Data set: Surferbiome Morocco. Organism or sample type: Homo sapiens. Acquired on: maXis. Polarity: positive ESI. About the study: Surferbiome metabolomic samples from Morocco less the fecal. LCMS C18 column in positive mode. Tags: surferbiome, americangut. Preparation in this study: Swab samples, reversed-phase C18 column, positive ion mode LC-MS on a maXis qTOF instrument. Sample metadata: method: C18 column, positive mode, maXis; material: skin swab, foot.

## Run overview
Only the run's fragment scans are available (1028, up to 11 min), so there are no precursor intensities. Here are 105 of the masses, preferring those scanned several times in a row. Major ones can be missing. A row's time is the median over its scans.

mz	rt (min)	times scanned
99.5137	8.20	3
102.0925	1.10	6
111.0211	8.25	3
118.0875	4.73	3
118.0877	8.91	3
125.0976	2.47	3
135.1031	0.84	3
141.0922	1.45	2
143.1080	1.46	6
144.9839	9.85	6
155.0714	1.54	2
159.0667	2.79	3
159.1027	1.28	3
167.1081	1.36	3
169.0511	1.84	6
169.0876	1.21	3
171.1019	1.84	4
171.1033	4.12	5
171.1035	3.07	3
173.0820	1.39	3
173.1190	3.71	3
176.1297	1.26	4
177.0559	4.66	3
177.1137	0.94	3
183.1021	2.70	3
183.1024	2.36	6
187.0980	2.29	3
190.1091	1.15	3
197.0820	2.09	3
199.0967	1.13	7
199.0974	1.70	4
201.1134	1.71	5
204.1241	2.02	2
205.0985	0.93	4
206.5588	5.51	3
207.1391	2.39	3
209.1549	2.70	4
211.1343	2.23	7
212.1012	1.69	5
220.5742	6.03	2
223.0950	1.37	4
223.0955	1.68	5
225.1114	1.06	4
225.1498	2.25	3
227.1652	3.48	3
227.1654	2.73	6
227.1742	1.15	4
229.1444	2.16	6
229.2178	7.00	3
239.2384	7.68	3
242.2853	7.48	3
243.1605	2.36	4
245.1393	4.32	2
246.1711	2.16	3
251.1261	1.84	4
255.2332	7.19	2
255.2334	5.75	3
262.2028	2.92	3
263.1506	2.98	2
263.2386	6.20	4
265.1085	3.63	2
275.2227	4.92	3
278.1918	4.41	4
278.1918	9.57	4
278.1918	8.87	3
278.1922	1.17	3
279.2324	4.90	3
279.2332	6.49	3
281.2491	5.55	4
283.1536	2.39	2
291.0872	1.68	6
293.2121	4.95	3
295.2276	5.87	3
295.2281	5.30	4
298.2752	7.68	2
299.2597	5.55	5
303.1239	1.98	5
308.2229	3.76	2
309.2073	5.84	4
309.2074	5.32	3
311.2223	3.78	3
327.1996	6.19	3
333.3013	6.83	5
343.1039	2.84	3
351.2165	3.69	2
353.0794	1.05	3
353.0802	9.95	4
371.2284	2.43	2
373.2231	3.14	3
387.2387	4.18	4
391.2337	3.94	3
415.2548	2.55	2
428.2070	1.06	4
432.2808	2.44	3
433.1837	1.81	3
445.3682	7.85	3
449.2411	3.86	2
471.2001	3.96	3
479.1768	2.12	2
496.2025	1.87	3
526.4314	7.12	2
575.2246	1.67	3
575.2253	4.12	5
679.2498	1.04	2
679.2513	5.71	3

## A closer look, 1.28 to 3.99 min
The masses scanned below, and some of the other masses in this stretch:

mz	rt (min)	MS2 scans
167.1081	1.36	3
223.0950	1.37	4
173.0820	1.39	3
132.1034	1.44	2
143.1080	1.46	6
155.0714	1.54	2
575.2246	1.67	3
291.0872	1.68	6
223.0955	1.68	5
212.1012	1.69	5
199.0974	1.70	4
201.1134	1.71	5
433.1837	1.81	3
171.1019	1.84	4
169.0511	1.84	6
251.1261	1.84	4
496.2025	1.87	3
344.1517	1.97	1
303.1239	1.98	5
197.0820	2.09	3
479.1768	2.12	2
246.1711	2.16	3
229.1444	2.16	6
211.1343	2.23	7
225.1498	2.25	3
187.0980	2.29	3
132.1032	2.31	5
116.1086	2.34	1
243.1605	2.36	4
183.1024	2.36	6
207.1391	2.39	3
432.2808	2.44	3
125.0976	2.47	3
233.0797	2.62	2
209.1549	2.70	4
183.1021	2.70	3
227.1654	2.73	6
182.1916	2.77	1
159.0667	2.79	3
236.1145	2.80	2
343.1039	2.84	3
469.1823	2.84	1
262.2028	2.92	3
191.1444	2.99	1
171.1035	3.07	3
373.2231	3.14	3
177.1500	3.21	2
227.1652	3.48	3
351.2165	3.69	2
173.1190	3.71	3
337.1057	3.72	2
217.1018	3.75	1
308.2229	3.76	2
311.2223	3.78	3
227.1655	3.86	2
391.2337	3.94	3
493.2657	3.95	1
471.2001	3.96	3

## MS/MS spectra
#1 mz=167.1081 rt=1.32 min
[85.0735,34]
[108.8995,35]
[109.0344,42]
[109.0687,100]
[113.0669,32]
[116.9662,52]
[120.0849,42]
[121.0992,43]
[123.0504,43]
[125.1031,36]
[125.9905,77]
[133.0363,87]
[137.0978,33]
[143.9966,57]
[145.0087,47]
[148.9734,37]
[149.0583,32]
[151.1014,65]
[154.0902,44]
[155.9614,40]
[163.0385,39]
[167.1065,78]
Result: Tentative composition C10H15O2+. Some main peaks are unassigned, so the spectrum may be mixed.

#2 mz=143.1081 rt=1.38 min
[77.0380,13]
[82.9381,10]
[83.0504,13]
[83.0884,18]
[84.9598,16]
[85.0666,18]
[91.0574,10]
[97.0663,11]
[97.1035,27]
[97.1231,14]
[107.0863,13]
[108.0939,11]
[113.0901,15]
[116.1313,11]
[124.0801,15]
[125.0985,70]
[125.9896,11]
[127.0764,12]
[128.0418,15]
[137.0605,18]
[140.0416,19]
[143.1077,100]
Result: Ion formula C8H15O2+; adduct and structure open. Estimated probability 0.96.
Assigned peaks:
77.0380 C6H5+
83.0504 C5H7O+ (C3H8O lost)
85.0666 C5H9O+ (C3H6O lost)
97.0663 C6H9O+ (C2H6O lost)
97.1035 C7H13+ (CH2O2 lost)
107.0863 C8H11+ (2 H2O lost)
125.0985 C8H13O+ (H2O lost)
127.0764 C7H11O2+ (CH4 lost)
143.1077 C8H15O2+ (precursor)
Candidates for C8H14O2 [M+H]+, with the chance of each:
0.29 3-Hexenyl acetate, CCC=CCCOC(C)=O
0.15 4,6-dimethyloxepan-2-one, CC1COC(=O)CC(C)C1
0.08 CCCC1CCCC(=O)O1
0.05 gamma-Octanolactone, CCCCC1CCC(=O)O1
0.43 none of these

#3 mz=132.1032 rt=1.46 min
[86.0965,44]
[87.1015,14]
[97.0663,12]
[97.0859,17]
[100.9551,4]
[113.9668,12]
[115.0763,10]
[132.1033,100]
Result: Ion C6H14NO2+, likely [M+H]+ of C6H13NO2; structure open. Estimated probability 0.94. Likely class: Carboxylic acids and derivatives.
Assigned peaks:
86.0965 C5H12N+ (CH2O2 lost)
97.0663 C6H9O+ (H2O + NH3 lost)
115.0763 C6H11O2+ (NH3 lost)
132.1033 C6H14NO2+ (precursor)
Candidates for C6H13NO2 [M+H]+, with the chance of each:
0.29 Leucine, CC(C)CC(N)C(=O)O
0.07 Isoleucine, CCC(C)C(N)C(=O)O
0.64 none of these

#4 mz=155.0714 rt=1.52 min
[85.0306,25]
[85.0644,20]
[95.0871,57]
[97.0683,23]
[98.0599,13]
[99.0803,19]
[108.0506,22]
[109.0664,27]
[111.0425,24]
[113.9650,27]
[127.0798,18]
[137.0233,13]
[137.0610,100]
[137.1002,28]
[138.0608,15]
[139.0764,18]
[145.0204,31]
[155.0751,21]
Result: Ion formula C8H11O3+; adduct and structure open. Estimated probability 0.96.
Assigned peaks:
85.0306 C4H5O2+ (C4H6O lost)
85.0644 C5H9O+ (C3H2O2 lost)
99.0803 C6H11O+ (C2O2 lost)
109.0664 C7H9O+ (CH2O2 lost)
137.0610 C8H9O2+ (H2O lost)

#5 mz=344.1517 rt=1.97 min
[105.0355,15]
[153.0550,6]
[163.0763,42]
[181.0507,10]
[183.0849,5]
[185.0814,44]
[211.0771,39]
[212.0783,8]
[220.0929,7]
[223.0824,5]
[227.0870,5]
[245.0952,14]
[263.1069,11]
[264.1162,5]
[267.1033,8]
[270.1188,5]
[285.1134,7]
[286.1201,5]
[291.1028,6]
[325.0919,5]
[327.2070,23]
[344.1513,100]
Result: Tentative composition C19H22NO5+. Estimated probability 0.57.
Assigned peaks:
105.0355 C7H5O+
153.0550 C8H9O3+
163.0763 C10H11O2+
181.0507 C9H9O4+
185.0814 C9H13O4+
211.0771 C14H11O2+
227.0870 C18H11+
263.1069 C18H15O2+
267.1033 C17H15O3+ (C2H7NO2 lost)
285.1134 C17H17O4+ (C2H5NO lost)
291.1028 C19H15O3+ (2 H2O + NH3 lost)
344.1513 C19H22NO5+ (precursor)

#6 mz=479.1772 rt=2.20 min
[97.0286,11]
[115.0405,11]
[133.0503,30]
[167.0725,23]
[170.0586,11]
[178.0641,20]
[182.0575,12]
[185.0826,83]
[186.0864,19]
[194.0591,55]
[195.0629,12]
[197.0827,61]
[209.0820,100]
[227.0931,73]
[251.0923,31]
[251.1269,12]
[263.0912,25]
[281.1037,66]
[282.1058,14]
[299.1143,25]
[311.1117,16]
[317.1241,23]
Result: [M+H]+ of C20H30O13. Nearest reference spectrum Kelampayoside A, COc1cc(OC2OC(COC3OCC(O)(CO)C3O)C(O)C(O)C2O)cc(OC)c1OC; the fit is partial, so an isomer is as likely. Could also be 2-[(3,4,5-trihydroxyoxan-2-yl)oxymethyl]-6-(3,4,5-trimethoxyphenoxy)oxane-3,4,5-triol (COc1cc(OC2OC(COC3OCC(O)C(O)C3O)C(O)C(O)C2O)cc(OC)c1OC).
Assigned peaks:
97.0286 C5H5O2+
115.0405 C5H7O3+
133.0503 C5H9O4+
167.0725 C9H11O3+
185.0826 C9H13O4+
197.0827 C10H13O4+
209.0820 C11H13O4+
227.0931 C11H15O5+
251.0923 C13H15O5+
263.0912 C14H15O5+
281.1037 C14H17O6+
299.1143 C14H19O7+

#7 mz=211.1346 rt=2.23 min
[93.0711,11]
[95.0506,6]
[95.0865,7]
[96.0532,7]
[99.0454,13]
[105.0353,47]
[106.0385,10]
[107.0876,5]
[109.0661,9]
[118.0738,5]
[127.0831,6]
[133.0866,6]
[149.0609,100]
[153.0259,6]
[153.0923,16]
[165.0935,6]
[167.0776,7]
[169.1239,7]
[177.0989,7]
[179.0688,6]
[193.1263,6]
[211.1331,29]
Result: Ion formula C12H19O3+; adduct and structure open. Estimated probability 0.95.
Assigned peaks:
93.0711 C7H9+
95.0506 C6H7O+
95.0865 C7H11+
99.0454 C5H7O2+
105.0353 C7H5O+
107.0876 C8H11+
109.0661 C7H9O+
149.0609 C9H9O2+
153.0923 C9H13O2+ (C3H6O lost)
165.0935 C10H13O2+ (C2H6O lost)
169.1239 C10H17O2+ (C2H2O lost)
211.1331 C12H19O3+ (precursor)

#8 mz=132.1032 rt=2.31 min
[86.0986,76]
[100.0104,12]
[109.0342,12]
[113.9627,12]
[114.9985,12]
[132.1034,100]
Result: Ion C6H14NO2+, likely [M+H]+ of C6H13NO2; structure open. Estimated probability 0.96. Likely class: Carboxylic acids and derivatives.
Assigned peaks:
86.0986 C5H12N+ (CH2O2 lost)
132.1034 C6H14NO2+ (precursor)
Candidates for C6H13NO2 [M+H]+, with the chance of each:
0.26 Isoleucine, CCC(C)C(N)C(=O)O
0.06 Leucine, CC(C)CC(N)C(=O)O
0.68 none of these

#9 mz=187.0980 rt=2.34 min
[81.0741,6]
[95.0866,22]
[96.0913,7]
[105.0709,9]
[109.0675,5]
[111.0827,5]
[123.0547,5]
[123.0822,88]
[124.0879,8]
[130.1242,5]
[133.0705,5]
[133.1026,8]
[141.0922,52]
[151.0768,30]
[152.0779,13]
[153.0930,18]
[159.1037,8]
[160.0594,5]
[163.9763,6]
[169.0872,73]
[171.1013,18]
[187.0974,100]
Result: Ion C9H15O4+, likely [M+H]+ of C9H14O4; structure open. Estimated probability 0.89.
Assigned peaks:
95.0866 C7H11+ (C2H4O4 lost)
105.0709 C8H9+
109.0675 C7H9O+ (C2H6O3 lost)
111.0827 C7H11O+ (C2H4O3 lost)
123.0822 C8H11O+ (CH2O2 + H2O lost)
141.0922 C8H13O2+ (CH2O2 lost)
151.0768 C9H11O2+ (2 H2O lost)
159.1037 C8H15O3+ (CO lost)
169.0872 C9H13O3+ (H2O lost)
187.0974 C9H15O4+ (precursor)

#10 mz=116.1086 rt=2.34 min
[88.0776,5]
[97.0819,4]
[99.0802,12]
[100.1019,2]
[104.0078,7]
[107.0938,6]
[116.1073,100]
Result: Tentative composition C6H14NO+.

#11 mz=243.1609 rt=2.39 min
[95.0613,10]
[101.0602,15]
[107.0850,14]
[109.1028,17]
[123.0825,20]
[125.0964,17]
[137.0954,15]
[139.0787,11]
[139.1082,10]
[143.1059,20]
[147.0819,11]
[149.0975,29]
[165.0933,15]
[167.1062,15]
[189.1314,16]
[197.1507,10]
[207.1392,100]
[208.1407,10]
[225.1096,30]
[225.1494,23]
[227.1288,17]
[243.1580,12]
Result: Ion formula C13H23O4+; adduct and structure open. Estimated probability 0.92.
Assigned peaks:
101.0602 C5H9O2+
107.0850 C8H11+
109.1028 C8H13+
123.0825 C8H11O+
125.0964 C8H13O+
147.0819 C10H11O+
149.0975 C10H13O+
165.0933 C10H13O2+
207.1392 C13H19O2+ (2 H2O lost)
225.1494 C13H21O3+ (H2O lost)
227.1288 C12H19O4+ (CH4 lost)

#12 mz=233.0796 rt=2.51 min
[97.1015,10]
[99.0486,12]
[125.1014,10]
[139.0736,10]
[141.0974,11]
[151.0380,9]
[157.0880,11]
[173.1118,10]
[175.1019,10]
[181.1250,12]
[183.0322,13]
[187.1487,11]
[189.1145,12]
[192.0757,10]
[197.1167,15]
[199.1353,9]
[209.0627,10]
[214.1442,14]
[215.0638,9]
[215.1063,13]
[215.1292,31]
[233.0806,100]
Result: Fragments with one fitting formula: 97.1015 C7H13+. No confident formula. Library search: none.

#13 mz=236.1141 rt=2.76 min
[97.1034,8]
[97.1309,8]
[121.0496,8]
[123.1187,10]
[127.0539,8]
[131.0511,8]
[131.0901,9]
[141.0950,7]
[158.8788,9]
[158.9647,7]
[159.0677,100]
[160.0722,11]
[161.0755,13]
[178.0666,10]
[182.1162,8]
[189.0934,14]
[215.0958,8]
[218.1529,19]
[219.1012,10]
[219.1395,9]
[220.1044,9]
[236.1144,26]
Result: Fragments with one fitting formula: 123.1187 C9H15+, 97.1034 C7H13+. Tentative formulas, best first: C13H18NOS+ 0.08. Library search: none.

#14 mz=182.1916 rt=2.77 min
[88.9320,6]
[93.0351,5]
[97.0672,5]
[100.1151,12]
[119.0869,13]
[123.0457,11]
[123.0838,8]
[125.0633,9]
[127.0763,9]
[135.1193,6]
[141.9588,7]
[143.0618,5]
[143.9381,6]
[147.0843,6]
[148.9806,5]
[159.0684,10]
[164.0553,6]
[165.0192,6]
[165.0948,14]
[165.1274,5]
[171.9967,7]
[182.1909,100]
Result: Tentative composition C12H24N+. The call may need more than this one scan.

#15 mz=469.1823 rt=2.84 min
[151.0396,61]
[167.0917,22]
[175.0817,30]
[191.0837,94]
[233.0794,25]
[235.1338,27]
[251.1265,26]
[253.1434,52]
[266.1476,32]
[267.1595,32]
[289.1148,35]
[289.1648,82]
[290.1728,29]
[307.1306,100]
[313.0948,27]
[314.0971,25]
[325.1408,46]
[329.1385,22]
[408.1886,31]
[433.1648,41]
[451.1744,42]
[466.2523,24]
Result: Neutral losses: H2O to 451.1744, 2 H2O to 433.1648, C6H10O5 to 307.1306, C6H12O6 to 289.1148. Tentative formulas, best first: C21H29N2O10+ 0.20. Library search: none.

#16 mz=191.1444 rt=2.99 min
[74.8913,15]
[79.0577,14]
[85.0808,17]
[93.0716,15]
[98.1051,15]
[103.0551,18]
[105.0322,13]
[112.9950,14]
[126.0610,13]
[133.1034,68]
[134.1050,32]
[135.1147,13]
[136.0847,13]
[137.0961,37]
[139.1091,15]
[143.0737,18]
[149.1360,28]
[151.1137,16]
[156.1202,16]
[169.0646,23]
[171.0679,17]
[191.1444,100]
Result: Tentative composition C13H19O+. Some main peaks are unassigned, so the spectrum may be mixed.

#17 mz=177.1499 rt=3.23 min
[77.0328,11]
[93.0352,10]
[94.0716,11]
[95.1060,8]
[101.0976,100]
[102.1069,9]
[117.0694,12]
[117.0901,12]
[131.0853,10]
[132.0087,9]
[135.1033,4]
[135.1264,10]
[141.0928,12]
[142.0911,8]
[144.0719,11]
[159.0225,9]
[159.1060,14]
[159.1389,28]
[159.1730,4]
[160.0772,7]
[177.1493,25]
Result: Tentative composition C9H21O3+. The call may need more than this one scan. Estimated probability 0.54.
Assigned peaks:
101.0976 C6H13O+ (C3H8O2 lost)
135.1033 C6H15O3+ (C3H6 lost)
159.1389 C9H19O2+ (H2O lost)
177.1493 C9H21O3+ (precursor)

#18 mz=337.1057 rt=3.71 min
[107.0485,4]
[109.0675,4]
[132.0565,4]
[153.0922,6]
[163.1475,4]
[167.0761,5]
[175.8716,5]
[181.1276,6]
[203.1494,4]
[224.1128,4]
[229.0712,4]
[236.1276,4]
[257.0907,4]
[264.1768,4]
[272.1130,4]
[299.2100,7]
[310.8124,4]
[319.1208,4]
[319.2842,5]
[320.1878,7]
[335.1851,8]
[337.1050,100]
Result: Ion formula C18H18NaO5+; adduct and structure open. This ion alone may not settle the call.

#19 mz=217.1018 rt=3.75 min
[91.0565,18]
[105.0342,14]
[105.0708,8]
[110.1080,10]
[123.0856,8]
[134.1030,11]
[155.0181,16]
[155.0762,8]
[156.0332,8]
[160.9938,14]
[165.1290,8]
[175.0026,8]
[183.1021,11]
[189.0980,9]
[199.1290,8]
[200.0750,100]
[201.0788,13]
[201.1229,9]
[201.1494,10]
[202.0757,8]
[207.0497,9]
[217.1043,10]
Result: Ion C9H17N2O2S+, likely [M+NH4]+ of C9H13NO2S; structure open. A better scan would help confirm this. Estimated probability 0.91.
Assigned peaks:
91.0565 C7H7+
105.0342 C7H5O+
105.0708 C8H9+
200.0750 C9H14NO2S+ (NH3 lost)
217.1043 C9H17N2O2S+ (precursor)
Candidates for C9H13NO2S [M+NH4]+, with the chance of each:
0.09 N1,N1,4-trimethylbenzene-1-sulfonamide, Cc1ccc(S(=O)(=O)N(C)C)cc1
0.04 Ethyl tosylamide, CCNS(=O)(=O)c1ccc(C)cc1
0.87 none of these

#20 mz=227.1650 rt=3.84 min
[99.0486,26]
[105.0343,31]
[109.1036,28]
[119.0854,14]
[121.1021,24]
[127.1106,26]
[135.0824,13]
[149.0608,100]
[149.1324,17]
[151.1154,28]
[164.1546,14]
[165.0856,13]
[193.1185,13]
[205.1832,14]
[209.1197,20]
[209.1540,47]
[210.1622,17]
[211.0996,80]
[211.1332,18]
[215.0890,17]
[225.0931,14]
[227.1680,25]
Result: Tentative composition C13H23O3+. Some main peaks are unassigned, so the spectrum may be mixed.

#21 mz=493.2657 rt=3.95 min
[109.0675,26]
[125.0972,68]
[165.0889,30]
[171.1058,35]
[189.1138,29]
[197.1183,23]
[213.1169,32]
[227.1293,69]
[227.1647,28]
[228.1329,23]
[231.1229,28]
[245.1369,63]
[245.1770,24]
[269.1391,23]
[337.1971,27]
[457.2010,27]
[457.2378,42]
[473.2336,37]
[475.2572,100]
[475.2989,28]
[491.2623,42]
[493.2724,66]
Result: Neutral losses: H2O to 475.2572. Fragments with one fitting formula: 109.0675 C7H9O+. No confident formula. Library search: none.

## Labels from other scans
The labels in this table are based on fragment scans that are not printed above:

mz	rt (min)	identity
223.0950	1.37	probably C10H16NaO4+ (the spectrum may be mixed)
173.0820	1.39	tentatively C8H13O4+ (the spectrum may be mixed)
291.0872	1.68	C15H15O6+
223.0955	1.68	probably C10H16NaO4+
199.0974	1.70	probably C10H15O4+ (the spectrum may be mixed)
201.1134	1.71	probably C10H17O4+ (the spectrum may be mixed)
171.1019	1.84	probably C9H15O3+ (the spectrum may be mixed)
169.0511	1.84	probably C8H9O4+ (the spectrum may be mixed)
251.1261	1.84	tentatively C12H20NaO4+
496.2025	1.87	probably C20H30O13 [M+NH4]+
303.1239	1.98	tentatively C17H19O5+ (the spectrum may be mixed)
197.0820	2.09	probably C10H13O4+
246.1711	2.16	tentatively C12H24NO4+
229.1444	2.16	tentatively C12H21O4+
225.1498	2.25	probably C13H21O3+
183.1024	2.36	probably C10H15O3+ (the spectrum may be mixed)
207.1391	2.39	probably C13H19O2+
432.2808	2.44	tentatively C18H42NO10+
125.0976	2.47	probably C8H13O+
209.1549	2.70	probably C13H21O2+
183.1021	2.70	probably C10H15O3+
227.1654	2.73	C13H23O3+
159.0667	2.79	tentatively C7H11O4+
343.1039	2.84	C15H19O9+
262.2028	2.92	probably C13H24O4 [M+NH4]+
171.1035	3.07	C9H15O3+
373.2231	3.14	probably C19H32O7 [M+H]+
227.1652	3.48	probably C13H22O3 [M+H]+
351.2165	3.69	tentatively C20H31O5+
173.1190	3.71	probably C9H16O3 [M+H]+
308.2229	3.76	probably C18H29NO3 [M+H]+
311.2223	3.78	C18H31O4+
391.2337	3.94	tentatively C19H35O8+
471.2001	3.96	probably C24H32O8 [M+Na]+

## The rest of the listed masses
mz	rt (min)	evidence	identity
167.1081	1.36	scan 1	tentatively C10H15O2+ (the spectrum may be mixed)
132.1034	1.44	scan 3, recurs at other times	probably C6H13NO2 [M+H]+ (perhaps background, or a peak's tail)
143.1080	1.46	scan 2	C8H15O2+
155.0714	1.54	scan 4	C8H11O3+
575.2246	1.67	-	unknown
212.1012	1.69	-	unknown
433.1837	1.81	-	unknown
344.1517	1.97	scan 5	tentatively C19H22NO5+
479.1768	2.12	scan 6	tentatively Kelampayoside A or an isomer, C20H30O13 [M+H]+
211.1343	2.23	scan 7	C12H19O3+
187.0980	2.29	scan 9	probably C9H14O4 [M+H]+
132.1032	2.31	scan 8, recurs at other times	probably C6H13NO2 [M+H]+ (perhaps background, or a peak's tail)
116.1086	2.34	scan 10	tentatively C6H14NO+
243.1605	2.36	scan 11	C13H23O4+
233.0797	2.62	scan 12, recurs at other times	unknown (perhaps background, or a peak's tail)
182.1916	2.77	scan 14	tentatively C12H24N+
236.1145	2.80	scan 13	unknown
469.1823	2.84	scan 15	unknown
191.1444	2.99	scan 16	tentatively C13H19O+ (the spectrum may be mixed)
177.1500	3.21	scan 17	tentatively C9H21O3+
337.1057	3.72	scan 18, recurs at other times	probably C18H18NaO5+ (perhaps background, or a peak's tail)
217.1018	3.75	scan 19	probably C9H13NO2S [M+NH4]+
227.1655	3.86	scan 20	tentatively C13H23O3+ (the spectrum may be mixed)
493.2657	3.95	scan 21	unknown